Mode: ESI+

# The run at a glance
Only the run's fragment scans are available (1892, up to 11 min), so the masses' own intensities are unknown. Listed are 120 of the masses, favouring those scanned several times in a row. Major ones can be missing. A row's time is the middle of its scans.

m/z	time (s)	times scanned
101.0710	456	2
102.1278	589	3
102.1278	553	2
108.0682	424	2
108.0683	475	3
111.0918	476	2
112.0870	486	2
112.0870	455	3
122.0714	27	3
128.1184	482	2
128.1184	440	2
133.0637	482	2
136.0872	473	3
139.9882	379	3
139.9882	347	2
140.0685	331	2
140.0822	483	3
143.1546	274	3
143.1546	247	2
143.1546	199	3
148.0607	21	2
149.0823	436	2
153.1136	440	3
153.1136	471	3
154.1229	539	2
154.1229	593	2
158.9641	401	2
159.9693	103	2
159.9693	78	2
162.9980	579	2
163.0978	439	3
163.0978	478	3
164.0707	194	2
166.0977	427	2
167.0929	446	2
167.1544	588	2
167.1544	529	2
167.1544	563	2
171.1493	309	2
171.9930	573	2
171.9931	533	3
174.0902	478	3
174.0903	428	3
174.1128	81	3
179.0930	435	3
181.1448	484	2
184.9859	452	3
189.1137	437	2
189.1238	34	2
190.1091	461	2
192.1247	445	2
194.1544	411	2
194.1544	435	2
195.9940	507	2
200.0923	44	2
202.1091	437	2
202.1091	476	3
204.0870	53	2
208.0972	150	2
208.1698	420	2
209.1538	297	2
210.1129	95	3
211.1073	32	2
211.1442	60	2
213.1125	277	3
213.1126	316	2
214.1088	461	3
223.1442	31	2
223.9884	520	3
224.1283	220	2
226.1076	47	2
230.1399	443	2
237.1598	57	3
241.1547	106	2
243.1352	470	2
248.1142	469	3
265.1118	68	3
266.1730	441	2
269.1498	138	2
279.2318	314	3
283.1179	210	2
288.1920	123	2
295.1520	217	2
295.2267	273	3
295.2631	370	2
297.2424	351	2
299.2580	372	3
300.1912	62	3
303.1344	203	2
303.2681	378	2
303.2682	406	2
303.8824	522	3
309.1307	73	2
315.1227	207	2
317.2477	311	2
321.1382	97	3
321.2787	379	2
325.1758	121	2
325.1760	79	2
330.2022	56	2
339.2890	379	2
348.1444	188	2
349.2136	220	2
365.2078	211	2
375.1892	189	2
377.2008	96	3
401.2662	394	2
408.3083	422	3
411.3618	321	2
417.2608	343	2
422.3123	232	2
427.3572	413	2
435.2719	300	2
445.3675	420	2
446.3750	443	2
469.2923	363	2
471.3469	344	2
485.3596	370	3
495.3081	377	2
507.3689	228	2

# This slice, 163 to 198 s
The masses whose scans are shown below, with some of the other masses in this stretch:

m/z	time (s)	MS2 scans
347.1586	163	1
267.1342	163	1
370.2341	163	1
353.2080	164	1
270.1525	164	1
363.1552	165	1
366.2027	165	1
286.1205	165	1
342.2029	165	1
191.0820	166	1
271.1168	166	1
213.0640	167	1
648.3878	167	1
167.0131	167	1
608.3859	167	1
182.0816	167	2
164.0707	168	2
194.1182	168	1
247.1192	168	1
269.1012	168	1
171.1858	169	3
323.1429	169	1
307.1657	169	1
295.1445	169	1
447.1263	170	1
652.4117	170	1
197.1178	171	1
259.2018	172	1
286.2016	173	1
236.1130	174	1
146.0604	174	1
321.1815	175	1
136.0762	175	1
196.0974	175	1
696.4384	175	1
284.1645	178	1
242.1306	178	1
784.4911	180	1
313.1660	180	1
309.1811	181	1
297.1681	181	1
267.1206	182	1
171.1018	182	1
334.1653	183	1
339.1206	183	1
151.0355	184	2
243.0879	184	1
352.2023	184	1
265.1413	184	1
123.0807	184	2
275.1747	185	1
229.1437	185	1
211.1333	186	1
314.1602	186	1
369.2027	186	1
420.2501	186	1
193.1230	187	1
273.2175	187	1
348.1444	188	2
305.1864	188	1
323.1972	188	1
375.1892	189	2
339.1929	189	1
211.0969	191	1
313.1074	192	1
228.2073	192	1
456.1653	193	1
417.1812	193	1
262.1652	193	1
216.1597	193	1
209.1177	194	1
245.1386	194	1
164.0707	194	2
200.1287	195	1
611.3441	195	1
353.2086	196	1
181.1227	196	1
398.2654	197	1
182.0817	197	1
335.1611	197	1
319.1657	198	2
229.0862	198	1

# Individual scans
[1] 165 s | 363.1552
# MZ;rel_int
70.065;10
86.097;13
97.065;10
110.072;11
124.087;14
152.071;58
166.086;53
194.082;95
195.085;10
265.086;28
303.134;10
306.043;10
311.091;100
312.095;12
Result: Ion formula probably C18H23N2O6+.
Peak assignments:
70.065: C4H8N+
86.097: C5H12N+
97.065: C6H9O+
152.071: C8H10NO2+
166.086: C9H12NO2+ (loss of C9H11NO4)
194.082: C10H12NO3+ (loss of C8H11NO3)
265.086: C17H13O3+
303.134: C16H19N2O4+ (loss of C2H4O2)

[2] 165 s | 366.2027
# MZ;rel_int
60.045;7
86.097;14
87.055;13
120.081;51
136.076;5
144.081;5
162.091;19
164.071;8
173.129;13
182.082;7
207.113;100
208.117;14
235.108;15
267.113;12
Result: Likely formula C18H27N3O5 ([M+H]+, ion C18H28N3O5+).
Peak assignments:
60.045: C2H6NO+
86.097: C5H12N+
87.055: C3H7N2O+
120.081: C8H10N+
136.076: C8H10NO+
144.081: C10H10N+
162.091: C10H12NO+
164.071: C9H10NO2+
173.129: C8H17N2O2+ (loss of C10H11NO3)
182.082: C9H12NO3+ (loss of C9H16N2O2)
207.113: C11H15N2O2+ (loss of C7H13NO3)
235.108: C12H15N2O3+ (loss of C6H13NO2)
267.113: C16H15N2O2+
Candidates for C18H27N3O5 [M+H]+, with the chance of each:
Ser-Phe-Leu, CC(C)CC(NC(=O)C(Cc1ccccc1)NC(=O)C(N)CO)C(=O)O, p=20%
Ser-Phe-Ile, CCC(C)C(NC(=O)C(Cc1ccccc1)NC(=O)C(N)CO)C(=O)O, p=14%
other, p=66%

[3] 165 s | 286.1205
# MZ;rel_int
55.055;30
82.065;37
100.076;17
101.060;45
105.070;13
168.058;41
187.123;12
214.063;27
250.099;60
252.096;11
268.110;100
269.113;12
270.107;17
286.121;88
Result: Likely formula C14H20ClNO3 ([M+H]+, ion C14H21ClNO3+).
Peak assignments:
55.055: C4H7+
82.065: C5H8N+
100.076: C5H10NO+ (loss of C9H11ClO2)
101.060: C5H9O2+ (loss of C9H12ClNO)
105.070: C8H9+ (loss of C6H12ClNO3)
168.058: C9H11ClN+ (loss of C5H10O3)
214.063: C10H13ClNO2+ (loss of C4H8O)
250.099: C14H17ClNO+ (loss of 2 H2O)
268.110: C14H19ClNO2+ (loss of H2O)
286.121: C14H21ClNO3+ precursor

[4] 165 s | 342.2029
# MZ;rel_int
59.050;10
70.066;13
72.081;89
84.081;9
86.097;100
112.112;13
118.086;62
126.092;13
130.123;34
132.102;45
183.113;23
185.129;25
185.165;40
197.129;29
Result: Ion formula probably C16H28N3O5+. Another ion of the same compound would help confirm this.
Peak assignments:
59.050: C3H7O+
70.066: C4H8N+
72.081: C4H10N+
84.081: C5H10N+
86.097: C5H12N+
112.112: C7H14N+
118.086: C5H12NO2+
126.092: C7H12NO+
130.123: C7H16NO+
132.102: C6H14NO2+
183.113: C9H15N2O2+ (loss of C7H13NO3)
185.129: C9H17N2O2+ (loss of C7H11NO3)
185.165: C10H21N2O+ (loss of C6H7NO4)
197.129: C10H17N2O2+ (loss of C6H11NO3)

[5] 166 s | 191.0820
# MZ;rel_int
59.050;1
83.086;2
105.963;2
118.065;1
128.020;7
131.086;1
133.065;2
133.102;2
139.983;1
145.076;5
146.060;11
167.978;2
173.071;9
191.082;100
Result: Ion formula probably C10H11N2O2+.
Peak assignments:
59.050: C3H7O+ (loss of C7H4N2O)
118.065: C8H8N+ (loss of C2H3NO2)
133.065: C9H9O+ (loss of CH2N2O)
145.076: C9H9N2+ (loss of CH2O2)
146.060: C9H8NO+ (loss of CH3NO)
173.071: C10H9N2O+ (loss of H2O)
191.082: C10H11N2O2+ precursor

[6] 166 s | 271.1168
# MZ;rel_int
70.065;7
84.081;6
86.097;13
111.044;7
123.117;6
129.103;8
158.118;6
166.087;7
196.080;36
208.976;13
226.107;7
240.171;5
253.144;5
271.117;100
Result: Small ions: 166.087 C9H12NO2+, 129.103 C6H13N2O+, 123.117 C9H15+, 111.044 C6H7O2+, 86.097 C5H12N+, 84.081 C5H10N+, 70.065 C4H8N+. Often a marker: 86.097 (leucine or isoleucine immonium), 84.081 (lysine or pipecolate immonium), 70.065 (proline immonium); isomers are possible. No formula scored well. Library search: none.

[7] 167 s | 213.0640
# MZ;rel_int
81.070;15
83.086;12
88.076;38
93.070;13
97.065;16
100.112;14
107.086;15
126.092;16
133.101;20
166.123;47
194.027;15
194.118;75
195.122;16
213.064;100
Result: Small ions: 97.065 C6H9O+, 93.070 C7H9+, 88.076 C4H10NO+, 81.070 C6H9+. No formula scored well. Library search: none.

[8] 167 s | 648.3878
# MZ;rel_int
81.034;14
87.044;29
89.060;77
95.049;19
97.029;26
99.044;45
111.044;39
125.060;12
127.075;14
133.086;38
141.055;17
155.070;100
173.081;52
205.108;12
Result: Small ions: 173.081 C8H13O4+, 155.070 C8H11O3+, 141.055 C7H9O3+, 133.086 C6H13O3+, 127.075 C7H11O2+, 125.060 C7H9O2+, 111.044 C6H7O2+, 99.044 C5H7O2+, 97.029 C5H5O2+, 95.049 C6H7O+, 89.060 C4H9O2+, 87.044 C4H7O2+, 81.034 C5H5O+. Often a marker: 133.086 (polyethylene glycol unit), 89.060 (polyethylene glycol unit); isomers are possible. Tentative formulas, best first: C32H59NO10P+ 0.38. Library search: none.

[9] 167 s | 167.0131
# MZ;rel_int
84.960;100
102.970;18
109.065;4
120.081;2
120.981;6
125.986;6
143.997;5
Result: Likely inorganic or metal-containing ion.

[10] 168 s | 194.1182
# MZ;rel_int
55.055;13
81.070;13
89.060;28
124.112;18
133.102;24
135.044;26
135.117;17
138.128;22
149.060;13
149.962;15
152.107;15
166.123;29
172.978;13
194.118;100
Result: Ion formula probably C11H16NO2+. A better scan would help confirm this.
Peak assignments:
55.055: C4H7+ (loss of C7H9NO2)
81.070: C6H9+ (loss of C5H7NO2)
124.112: C8H14N+ (loss of C3H2O2)
133.102: C10H13+ (loss of CH3NO2)
135.044: C8H7O2+ (loss of C3H9N)
135.117: C10H15+ (loss of CHNO2)
138.128: C9H16N+ (loss of C2O2)
149.060: C9H9O2+ (loss of C2H7N)
152.107: C9H14NO+ (loss of C2H2O)
166.123: C10H16NO+ (loss of CO)
194.118: C11H16NO2+ precursor

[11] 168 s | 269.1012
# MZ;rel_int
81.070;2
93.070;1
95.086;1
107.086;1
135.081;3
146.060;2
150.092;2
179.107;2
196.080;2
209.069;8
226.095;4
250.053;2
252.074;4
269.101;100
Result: Ion formula probably C12H14N4NaO2+.
Peak assignments:
81.070: C6H9+ (loss of C6H5N4NaO2)
93.070: C7H9+ (loss of C5H5N4NaO2)
95.086: C7H11+ (loss of C5H3N4NaO2)
107.086: C8H11+ (loss of C4H3N4NaO2)
135.081: C9H11O+ (loss of C3H3N4NaO)
146.060: C9H8NO+ (loss of C3H6N3NaO)
150.092: C9H12NO+ (loss of C3H2N3NaO)
209.069: C11H10N2NaO+ (loss of CH4N2O)
226.095: C11H13N3NaO+ (loss of HNCO)
252.074: C12H11N3NaO2+ (loss of NH3)
269.101: C12H14N4NaO2+ precursor

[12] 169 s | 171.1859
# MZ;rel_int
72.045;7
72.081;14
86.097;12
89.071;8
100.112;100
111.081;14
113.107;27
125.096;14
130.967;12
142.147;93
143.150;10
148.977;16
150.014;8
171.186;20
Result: Likely formula C10H22N2 ([M+H]+, ion C10H23N2+).
Peak assignments:
72.081: C4H10N+ (loss of C6H13N)
86.097: C5H12N+ (loss of C5H11N)
100.112: C6H14N+ (loss of C4H9N)
113.107: C6H13N2+ (loss of C4H10)
171.186: C10H23N2+ precursor
Candidates for C10H22N2 [M+H]+, with the chance of each:
N,N,N',N'-tetraethylethene-1,2-diamine, CCN(C=CN(CC)CC)CC, p=15%
other, p=85%

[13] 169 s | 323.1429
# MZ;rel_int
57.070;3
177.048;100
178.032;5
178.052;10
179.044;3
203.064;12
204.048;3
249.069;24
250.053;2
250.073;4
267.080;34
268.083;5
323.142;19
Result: Likely formula C16H22N2O3S ([M+H]+, ion C16H23N2O3S+).
Peak assignments:
177.048: C9H9N2S+ (loss of C7H14O3)
178.032: C9H8NOS+ (loss of C7H15NO2)
203.064: C11H11N2S+ (loss of C5H12O3)
249.069: C12H13N2O2S+ (loss of C4H10O)
267.080: C12H15N2O3S+ (loss of C4H8)
323.142: C16H23N2O3S+ precursor

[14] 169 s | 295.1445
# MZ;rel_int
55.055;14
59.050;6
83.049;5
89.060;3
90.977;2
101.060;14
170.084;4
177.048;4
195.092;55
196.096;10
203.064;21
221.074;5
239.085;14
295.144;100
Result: Ion formula probably C18H19N2O2+. Another ion of the same compound would help confirm this.
Peak assignments:
55.055: C4H7+
59.050: C3H7O+
83.049: C5H7O+
101.060: C5H9O2+ (loss of C13H10N2)
195.092: C13H11N2+ (loss of C5H8O2)
295.144: C18H19N2O2+ precursor

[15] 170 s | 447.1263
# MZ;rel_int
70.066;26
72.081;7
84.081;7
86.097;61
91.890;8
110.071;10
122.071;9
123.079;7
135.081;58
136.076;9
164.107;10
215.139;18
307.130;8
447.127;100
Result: Small ions: 164.107 C10H14NO+, 136.076 C8H10NO+, 135.081 C9H11O+, 122.071 C6H8N3+, 110.071 C5H8N3+, 86.097 C5H12N+, 84.081 C5H10N+, 72.081 C4H10N+, 70.066 C4H8N+. Often a marker: 136.076 (tyrosine immonium), 110.071 (histidine immonium), 86.097 (leucine or isoleucine immonium); isomers are possible. Tentative formulas, best first: C18H19N6O8+ 0.16. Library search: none.

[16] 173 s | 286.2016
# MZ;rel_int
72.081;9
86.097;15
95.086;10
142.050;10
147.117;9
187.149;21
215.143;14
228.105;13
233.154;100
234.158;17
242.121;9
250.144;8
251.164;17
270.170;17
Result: Ion formula probably C15H28NO4+.
Peak assignments:
95.086: C7H11+ (loss of C8H17NO4)
147.117: C11H15+
187.149: C14H19+
215.143: C15H19O+
233.154: C15H21O2+ (loss of 2 H2O + NH3)
251.164: C15H23O3+ (loss of H2O + NH3)
270.170: C14H24NO4+ (loss of CH4)

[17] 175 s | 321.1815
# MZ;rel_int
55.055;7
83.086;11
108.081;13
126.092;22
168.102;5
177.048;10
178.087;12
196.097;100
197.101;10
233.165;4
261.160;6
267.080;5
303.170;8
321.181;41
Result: Ion formula probably C17H25N2O4+.
Peak assignments:
55.055: C4H7+
83.086: C6H11+
108.081: C7H10N+
126.092: C7H12NO+ (loss of C10H13NO3)
168.102: C9H14NO2+ (loss of C8H11NO2)
178.087: C10H12NO2+ (loss of C7H13NO2)
196.097: C10H14NO3+ (loss of C7H11NO)
261.160: C15H21N2O2+ (loss of C2H4O2)
303.170: C17H23N2O3+ (loss of H2O)
321.181: C17H25N2O4+ precursor

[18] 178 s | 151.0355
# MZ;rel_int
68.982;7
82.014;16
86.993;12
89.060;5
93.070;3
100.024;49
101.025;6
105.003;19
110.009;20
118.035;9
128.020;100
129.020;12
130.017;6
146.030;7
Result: Probably not a sample metabolite as such: magnesium adduct ion, MgC5H7N2O2+.

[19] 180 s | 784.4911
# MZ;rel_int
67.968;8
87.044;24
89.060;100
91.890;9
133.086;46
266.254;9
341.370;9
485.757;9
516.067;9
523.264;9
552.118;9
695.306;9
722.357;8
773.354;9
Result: Likely HO-PEG17-OH, OCCOCCOCCOCCOCCOCCOCCOCCOCCOCCOCCOCCOCCOCCOCCOCCOCCO (C34H70O18, [M+NH4]+). Likely class: Organooxygen compounds. A better scan would help confirm this.
Peak assignments:
87.044: C4H7O2+
89.060: C4H9O2+ (*CCOCCO)
133.086: C6H13O3+ (*CCOCCOCCO)
Candidates for C34H70O18 [M+NH4]+, with the chance of each:
HO-PEG17-OH, OCCOCCOCCOCCOCCOCCOCCOCCOCCOCCOCCOCCOCCOCCOCCOCCOCCO, p=81%
other, p=19%

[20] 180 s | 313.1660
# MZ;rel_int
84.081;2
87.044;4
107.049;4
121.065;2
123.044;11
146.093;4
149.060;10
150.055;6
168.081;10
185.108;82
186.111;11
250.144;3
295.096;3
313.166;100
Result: Ion formula probably C17H21N4O2+.
Peak assignments:
87.044: C4H7O2+
107.049: C7H7O+
123.044: C7H7O2+ (loss of C10H14N4)
146.093: C5H12N3O2+ (loss of C12H9N)
149.060: C9H9O2+ (loss of C8H12N4)
150.055: C8H8NO2+ (loss of C9H13N3)
168.081: C12H10N+ (loss of C5H11N3O2)
185.108: C12H13N2+ (loss of C5H8N2O2)
313.166: C17H21N4O2+ precursor

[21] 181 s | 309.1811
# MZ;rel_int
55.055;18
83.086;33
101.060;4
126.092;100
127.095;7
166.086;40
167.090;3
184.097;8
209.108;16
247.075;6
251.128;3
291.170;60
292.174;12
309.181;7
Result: Composition C16H25N2O4+; not identified further. A better scan would help confirm this.
Peak assignments:
55.055: C4H7+
83.086: C6H11+
126.092: C7H12NO+ (loss of C9H13NO3)
166.086: C9H12NO2+ (loss of C7H13NO2)
184.097: C9H14NO3+ (loss of C7H11NO)
209.108: C14H13N2+
291.170: C16H23N2O3+ (loss of H2O)
309.181: C16H25N2O4+ precursor

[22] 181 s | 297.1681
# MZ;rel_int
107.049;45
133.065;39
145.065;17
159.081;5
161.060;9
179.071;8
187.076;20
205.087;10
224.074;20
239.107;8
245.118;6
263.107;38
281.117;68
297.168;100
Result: Small ions: 107.049 C7H7O+. No formula scored well. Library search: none.

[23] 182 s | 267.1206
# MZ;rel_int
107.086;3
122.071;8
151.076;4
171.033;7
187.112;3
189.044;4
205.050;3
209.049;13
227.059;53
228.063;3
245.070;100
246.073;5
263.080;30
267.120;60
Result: Ion formula probably C12H20NaO5+. Another ion of the same compound would help confirm this. Some main peaks are unassigned, so the spectrum may be mixed.

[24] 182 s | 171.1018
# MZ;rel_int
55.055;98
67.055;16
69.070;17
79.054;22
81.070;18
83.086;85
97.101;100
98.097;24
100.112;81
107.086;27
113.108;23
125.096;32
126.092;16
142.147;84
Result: Likely formula C9H14O3 ([M+H]+, ion C9H15O3+).
Peak assignments:
55.055: C4H7+ (loss of C5H8O3)
67.055: C5H7+ (loss of C4H8O3)
69.070: C5H9+ (loss of C4H6O3)
79.054: C6H7+ (loss of C3H8O3)
81.070: C6H9+ (loss of C3H6O3)
83.086: C6H11+ (loss of C3H4O3)
97.101: C7H13+ (loss of C2H2O3)
107.086: C8H11+ (loss of CH2O2 + H2O)
125.096: C8H13O+ (loss of CH2O2)

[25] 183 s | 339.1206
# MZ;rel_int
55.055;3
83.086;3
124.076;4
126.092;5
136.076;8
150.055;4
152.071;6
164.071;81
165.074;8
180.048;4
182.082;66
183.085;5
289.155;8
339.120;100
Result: Composition C18H20NaO5+; not identified further. Another ion of the same compound would help confirm this. Some main peaks are unassigned, so the spectrum may be mixed.

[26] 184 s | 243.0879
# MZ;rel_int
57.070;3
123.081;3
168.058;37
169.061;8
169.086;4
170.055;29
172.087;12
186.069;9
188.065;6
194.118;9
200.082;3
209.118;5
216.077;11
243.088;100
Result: Composition C12H11N4O2+; not identified further.

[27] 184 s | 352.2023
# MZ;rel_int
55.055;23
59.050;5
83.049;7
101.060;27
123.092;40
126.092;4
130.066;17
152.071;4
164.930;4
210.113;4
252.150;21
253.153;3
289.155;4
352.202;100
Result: Ion formula probably C21H26N3O2+.
Peak assignments:
55.055: C4H7+
59.050: C3H7O+
83.049: C5H7O+
101.060: C5H9O2+
123.092: C7H11N2+
126.092: C7H12NO+
130.066: C9H8N+
152.071: C8H10NO2+
252.150: C16H18N3+ (loss of C5H8O2)
352.202: C21H26N3O2+ precursor

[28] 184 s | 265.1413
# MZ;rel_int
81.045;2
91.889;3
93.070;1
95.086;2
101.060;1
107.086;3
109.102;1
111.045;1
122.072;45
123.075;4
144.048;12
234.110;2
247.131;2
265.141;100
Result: Small ions: 122.072 C6H8N3+, 107.086 C8H11+. Tentative formulas, best first: C11H17N6O2+ 0.34. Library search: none.

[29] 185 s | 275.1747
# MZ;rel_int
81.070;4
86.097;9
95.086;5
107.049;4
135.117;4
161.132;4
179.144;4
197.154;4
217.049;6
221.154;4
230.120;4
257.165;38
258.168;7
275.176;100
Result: Precursor loses H2O to 257.165. Tentative formulas, best first: C16H23N2O2+ 0.79. Top candidate: [M+H]+ of C16H22N2O2. If C16H23N2O2+: fragment formulas: 257.165 C16H21N2O+, 221.154 C14H21O2+, 197.154 C12H21O2+, 179.144 C12H19O+, 161.132 C12H17+, 135.117 C10H15+, 107.049 C7H7O+, 95.086 C7H11+, 86.097 C5H12N+, 81.070 C6H9+. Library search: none.

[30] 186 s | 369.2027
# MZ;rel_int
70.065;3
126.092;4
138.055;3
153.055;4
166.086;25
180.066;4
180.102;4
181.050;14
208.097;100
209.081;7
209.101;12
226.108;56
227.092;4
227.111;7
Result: Small ions: 166.086 C9H12NO2+. Tentative formulas, best first: C18H29N2O6+ 0.15. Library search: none.

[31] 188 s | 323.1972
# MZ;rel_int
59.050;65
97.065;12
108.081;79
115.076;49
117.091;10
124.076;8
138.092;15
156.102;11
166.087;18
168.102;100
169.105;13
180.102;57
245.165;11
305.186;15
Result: Ion formula probably C17H27N2O4+.
Peak assignments:
59.050: C3H7O+
97.065: C6H9O+
108.081: C7H10N+
115.076: C6H11O2+
117.091: C6H13O2+
124.076: C7H10NO+ (loss of C10H17NO3)
138.092: C8H12NO+ (loss of C9H15NO3)
156.102: C8H14NO2+ (loss of C9H13NO2)
166.087: C9H12NO2+ (loss of C8H15NO2)
168.102: C9H14NO2+ (loss of C8H13NO2)
180.102: C10H14NO2+ (loss of C7H13NO2)
245.165: C15H21N2O+ (loss of C2H6O3)
305.186: C17H25N2O3+ (loss of H2O)

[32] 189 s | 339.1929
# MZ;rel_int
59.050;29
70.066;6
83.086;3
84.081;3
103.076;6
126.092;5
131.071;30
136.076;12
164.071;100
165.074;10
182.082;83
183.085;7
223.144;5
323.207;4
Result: Small ions: 136.076 C8H10NO+, 131.071 C6H11O3+, 126.092 C7H12NO+, 103.076 C5H11O2+, 70.066 C4H8N+, 59.050 C3H7O+. No formula scored well. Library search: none.

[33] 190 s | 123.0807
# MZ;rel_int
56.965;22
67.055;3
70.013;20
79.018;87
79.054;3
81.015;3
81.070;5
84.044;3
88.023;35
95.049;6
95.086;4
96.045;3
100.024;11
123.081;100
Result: Composition C8H11O+; not identified further. May be an in-source fragment.

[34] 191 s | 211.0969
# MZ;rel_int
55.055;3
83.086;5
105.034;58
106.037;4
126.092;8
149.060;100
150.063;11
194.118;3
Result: Likely 2-(2-Hydroxyethoxy)ethyl benzoate, O=C(OCCOCCO)c1ccccc1 (C11H14O4, [M+H]+).
Peak assignments:
83.086: C6H11+ (loss of C5H4O4)
105.034: C7H5O+ benzoyl
149.060: C9H9O2+ (*CCOC(=O)c1ccccc1)
Candidates for C11H14O4 [M+H]+, with the chance of each:
2-(2-Hydroxyethoxy)ethyl benzoate, O=C(OCCOCCO)c1ccccc1, p=76%
other, p=24%

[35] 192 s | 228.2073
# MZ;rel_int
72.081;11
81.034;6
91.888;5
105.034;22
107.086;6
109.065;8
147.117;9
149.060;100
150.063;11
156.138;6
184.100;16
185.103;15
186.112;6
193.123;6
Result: Ion formula probably C12H26N3O+. This spectrum alone may not be enough to confirm it. Some main peaks are unassigned, so the spectrum may be mixed.

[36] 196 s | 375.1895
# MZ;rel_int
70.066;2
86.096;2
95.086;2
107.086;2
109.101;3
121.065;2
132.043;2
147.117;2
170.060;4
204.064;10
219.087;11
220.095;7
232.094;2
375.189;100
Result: Ion formula probably C18H28N2NaO5+. Another ion of the same compound would help confirm this.
Peak assignments:
70.066: C4H8N+
86.096: C5H12N+
95.086: C7H11+
107.086: C8H11+
109.101: C8H13+
121.065: C8H9O+
132.043: C6H7NNaO+
147.117: C11H15+
170.060: C11H8NO+
204.064: C9H11NNaO3+ (loss of C9H17NO2)
219.087: C10H14NNaO3+•
220.095: C10H15NNaO3+ (loss of C8H13NO2)
232.094: C11H15NNaO3+ (loss of C7H13NO2)
375.189: C18H28N2NaO5+ precursor

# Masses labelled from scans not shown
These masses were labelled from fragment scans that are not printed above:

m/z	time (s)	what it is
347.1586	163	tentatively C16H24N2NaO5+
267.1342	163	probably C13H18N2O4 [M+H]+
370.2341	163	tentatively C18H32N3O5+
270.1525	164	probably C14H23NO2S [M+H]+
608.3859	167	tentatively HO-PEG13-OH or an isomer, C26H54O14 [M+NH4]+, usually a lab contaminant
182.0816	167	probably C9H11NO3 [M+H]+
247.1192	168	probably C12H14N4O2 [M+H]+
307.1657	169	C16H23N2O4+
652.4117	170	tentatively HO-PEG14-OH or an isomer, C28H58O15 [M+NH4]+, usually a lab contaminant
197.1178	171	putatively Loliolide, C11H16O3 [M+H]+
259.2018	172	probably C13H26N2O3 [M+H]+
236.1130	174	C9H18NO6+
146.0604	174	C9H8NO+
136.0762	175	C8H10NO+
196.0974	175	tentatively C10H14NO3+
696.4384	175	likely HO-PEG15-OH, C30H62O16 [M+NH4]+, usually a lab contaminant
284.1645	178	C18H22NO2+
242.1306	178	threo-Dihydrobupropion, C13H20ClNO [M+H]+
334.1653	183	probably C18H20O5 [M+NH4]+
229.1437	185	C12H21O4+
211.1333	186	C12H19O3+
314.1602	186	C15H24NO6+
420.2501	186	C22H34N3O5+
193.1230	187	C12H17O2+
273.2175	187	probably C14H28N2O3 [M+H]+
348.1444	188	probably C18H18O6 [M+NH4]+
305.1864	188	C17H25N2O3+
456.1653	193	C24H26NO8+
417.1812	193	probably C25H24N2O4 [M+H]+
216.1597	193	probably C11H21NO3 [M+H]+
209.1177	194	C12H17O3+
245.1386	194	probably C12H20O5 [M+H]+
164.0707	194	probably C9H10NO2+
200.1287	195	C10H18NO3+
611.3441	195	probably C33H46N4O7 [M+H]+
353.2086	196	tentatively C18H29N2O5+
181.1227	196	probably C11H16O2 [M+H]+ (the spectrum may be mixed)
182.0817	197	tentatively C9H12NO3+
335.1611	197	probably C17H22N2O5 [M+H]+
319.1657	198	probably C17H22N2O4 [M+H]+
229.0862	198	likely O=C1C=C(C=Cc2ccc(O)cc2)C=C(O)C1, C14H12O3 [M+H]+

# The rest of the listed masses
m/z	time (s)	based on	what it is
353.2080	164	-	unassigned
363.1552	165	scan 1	tentatively C18H23N2O6+
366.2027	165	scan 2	probably C18H27N3O5 [M+H]+
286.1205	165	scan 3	probably C14H20ClNO3 [M+H]+
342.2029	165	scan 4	tentatively C16H28N3O5+
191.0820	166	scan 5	tentatively C10H11N2O2+
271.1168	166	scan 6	unassigned
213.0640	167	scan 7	unassigned
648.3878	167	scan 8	unassigned
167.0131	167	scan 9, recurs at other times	probably an inorganic or metal-containing ion (perhaps background, or a peak's tail)
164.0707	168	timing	probably [M+H-H2O]+ of the molecule that gives 182.0816 (C9H11NO3)
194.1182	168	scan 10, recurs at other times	tentatively C11H16NO2+ (perhaps background, or a peak's tail)
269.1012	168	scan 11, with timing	probably [M+Na]+ of the molecule that gives 247.1192 (C12H14N4O2)
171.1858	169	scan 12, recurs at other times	probably C10H22N2 [M+H]+ (perhaps background, or a peak's tail)
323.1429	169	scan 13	probably C16H22N2O3S [M+H]+
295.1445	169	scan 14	tentatively C18H19N2O2+
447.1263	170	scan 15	unassigned
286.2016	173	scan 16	tentatively C15H28NO4+
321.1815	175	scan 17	tentatively C17H25N2O4+
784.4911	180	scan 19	likely HO-PEG17-OH, C34H70O18 [M+NH4]+, usually a lab contaminant
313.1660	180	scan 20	tentatively C17H21N4O2+
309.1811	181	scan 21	probably C16H25N2O4+
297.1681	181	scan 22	unassigned
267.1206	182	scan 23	tentatively C12H20NaO5+ (the spectrum may be mixed)
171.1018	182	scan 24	probably C9H14O3 [M+H]+
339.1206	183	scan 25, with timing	probably [M+Na]+ of the molecule that gives 334.1653 (C18H20O5)
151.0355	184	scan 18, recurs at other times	probably a magnesium adduct ion (perhaps background, or a peak's tail)
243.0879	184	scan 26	probably C12H11N4O2+
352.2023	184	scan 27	tentatively C21H26N3O2+
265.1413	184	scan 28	unassigned
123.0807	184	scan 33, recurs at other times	probably C8H11O+ (perhaps background, or a peak's tail)
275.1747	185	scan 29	unassigned
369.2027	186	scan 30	unassigned
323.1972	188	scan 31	tentatively C17H27N2O4+
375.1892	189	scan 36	tentatively C18H28N2NaO5+
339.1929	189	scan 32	unassigned
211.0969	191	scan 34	likely 2-(2-Hydroxyethoxy)ethyl benzoate, C11H14O4 [M+H]+, usually a lab contaminant
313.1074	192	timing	probably [M+H-H2O]+ of the molecule that gives 348.1444 (C18H18O6)
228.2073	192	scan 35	tentatively C12H26N3O+ (the spectrum may be mixed)
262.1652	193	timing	probably [M+NH4]+ of the molecule that gives 245.1386 (C12H20O5)
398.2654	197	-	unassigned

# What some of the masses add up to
- At 167 s, 2 masses probably come from one molecule, C9H11NO3: 182.0816 [M+H]+ and 164.0707 [M+H-H2O]+.
- At 168 s, 2 masses probably come from one molecule, C12H14N4O2: 247.1192 [M+H]+ and 269.1012 [M+Na]+.
- At 183 s, 2 masses probably come from one molecule, C18H20O5: 334.1653 [M+NH4]+ and 339.1206 [M+Na]+.
- At 188 s, 2 masses probably come from one molecule, C18H18O6: 348.1444 [M+NH4]+ and 313.1074 [M+H-H2O]+.
- At 194 s, 2 masses probably come from one molecule, C12H20O5: 245.1386 [M+H]+ and 262.1652 [M+NH4]+.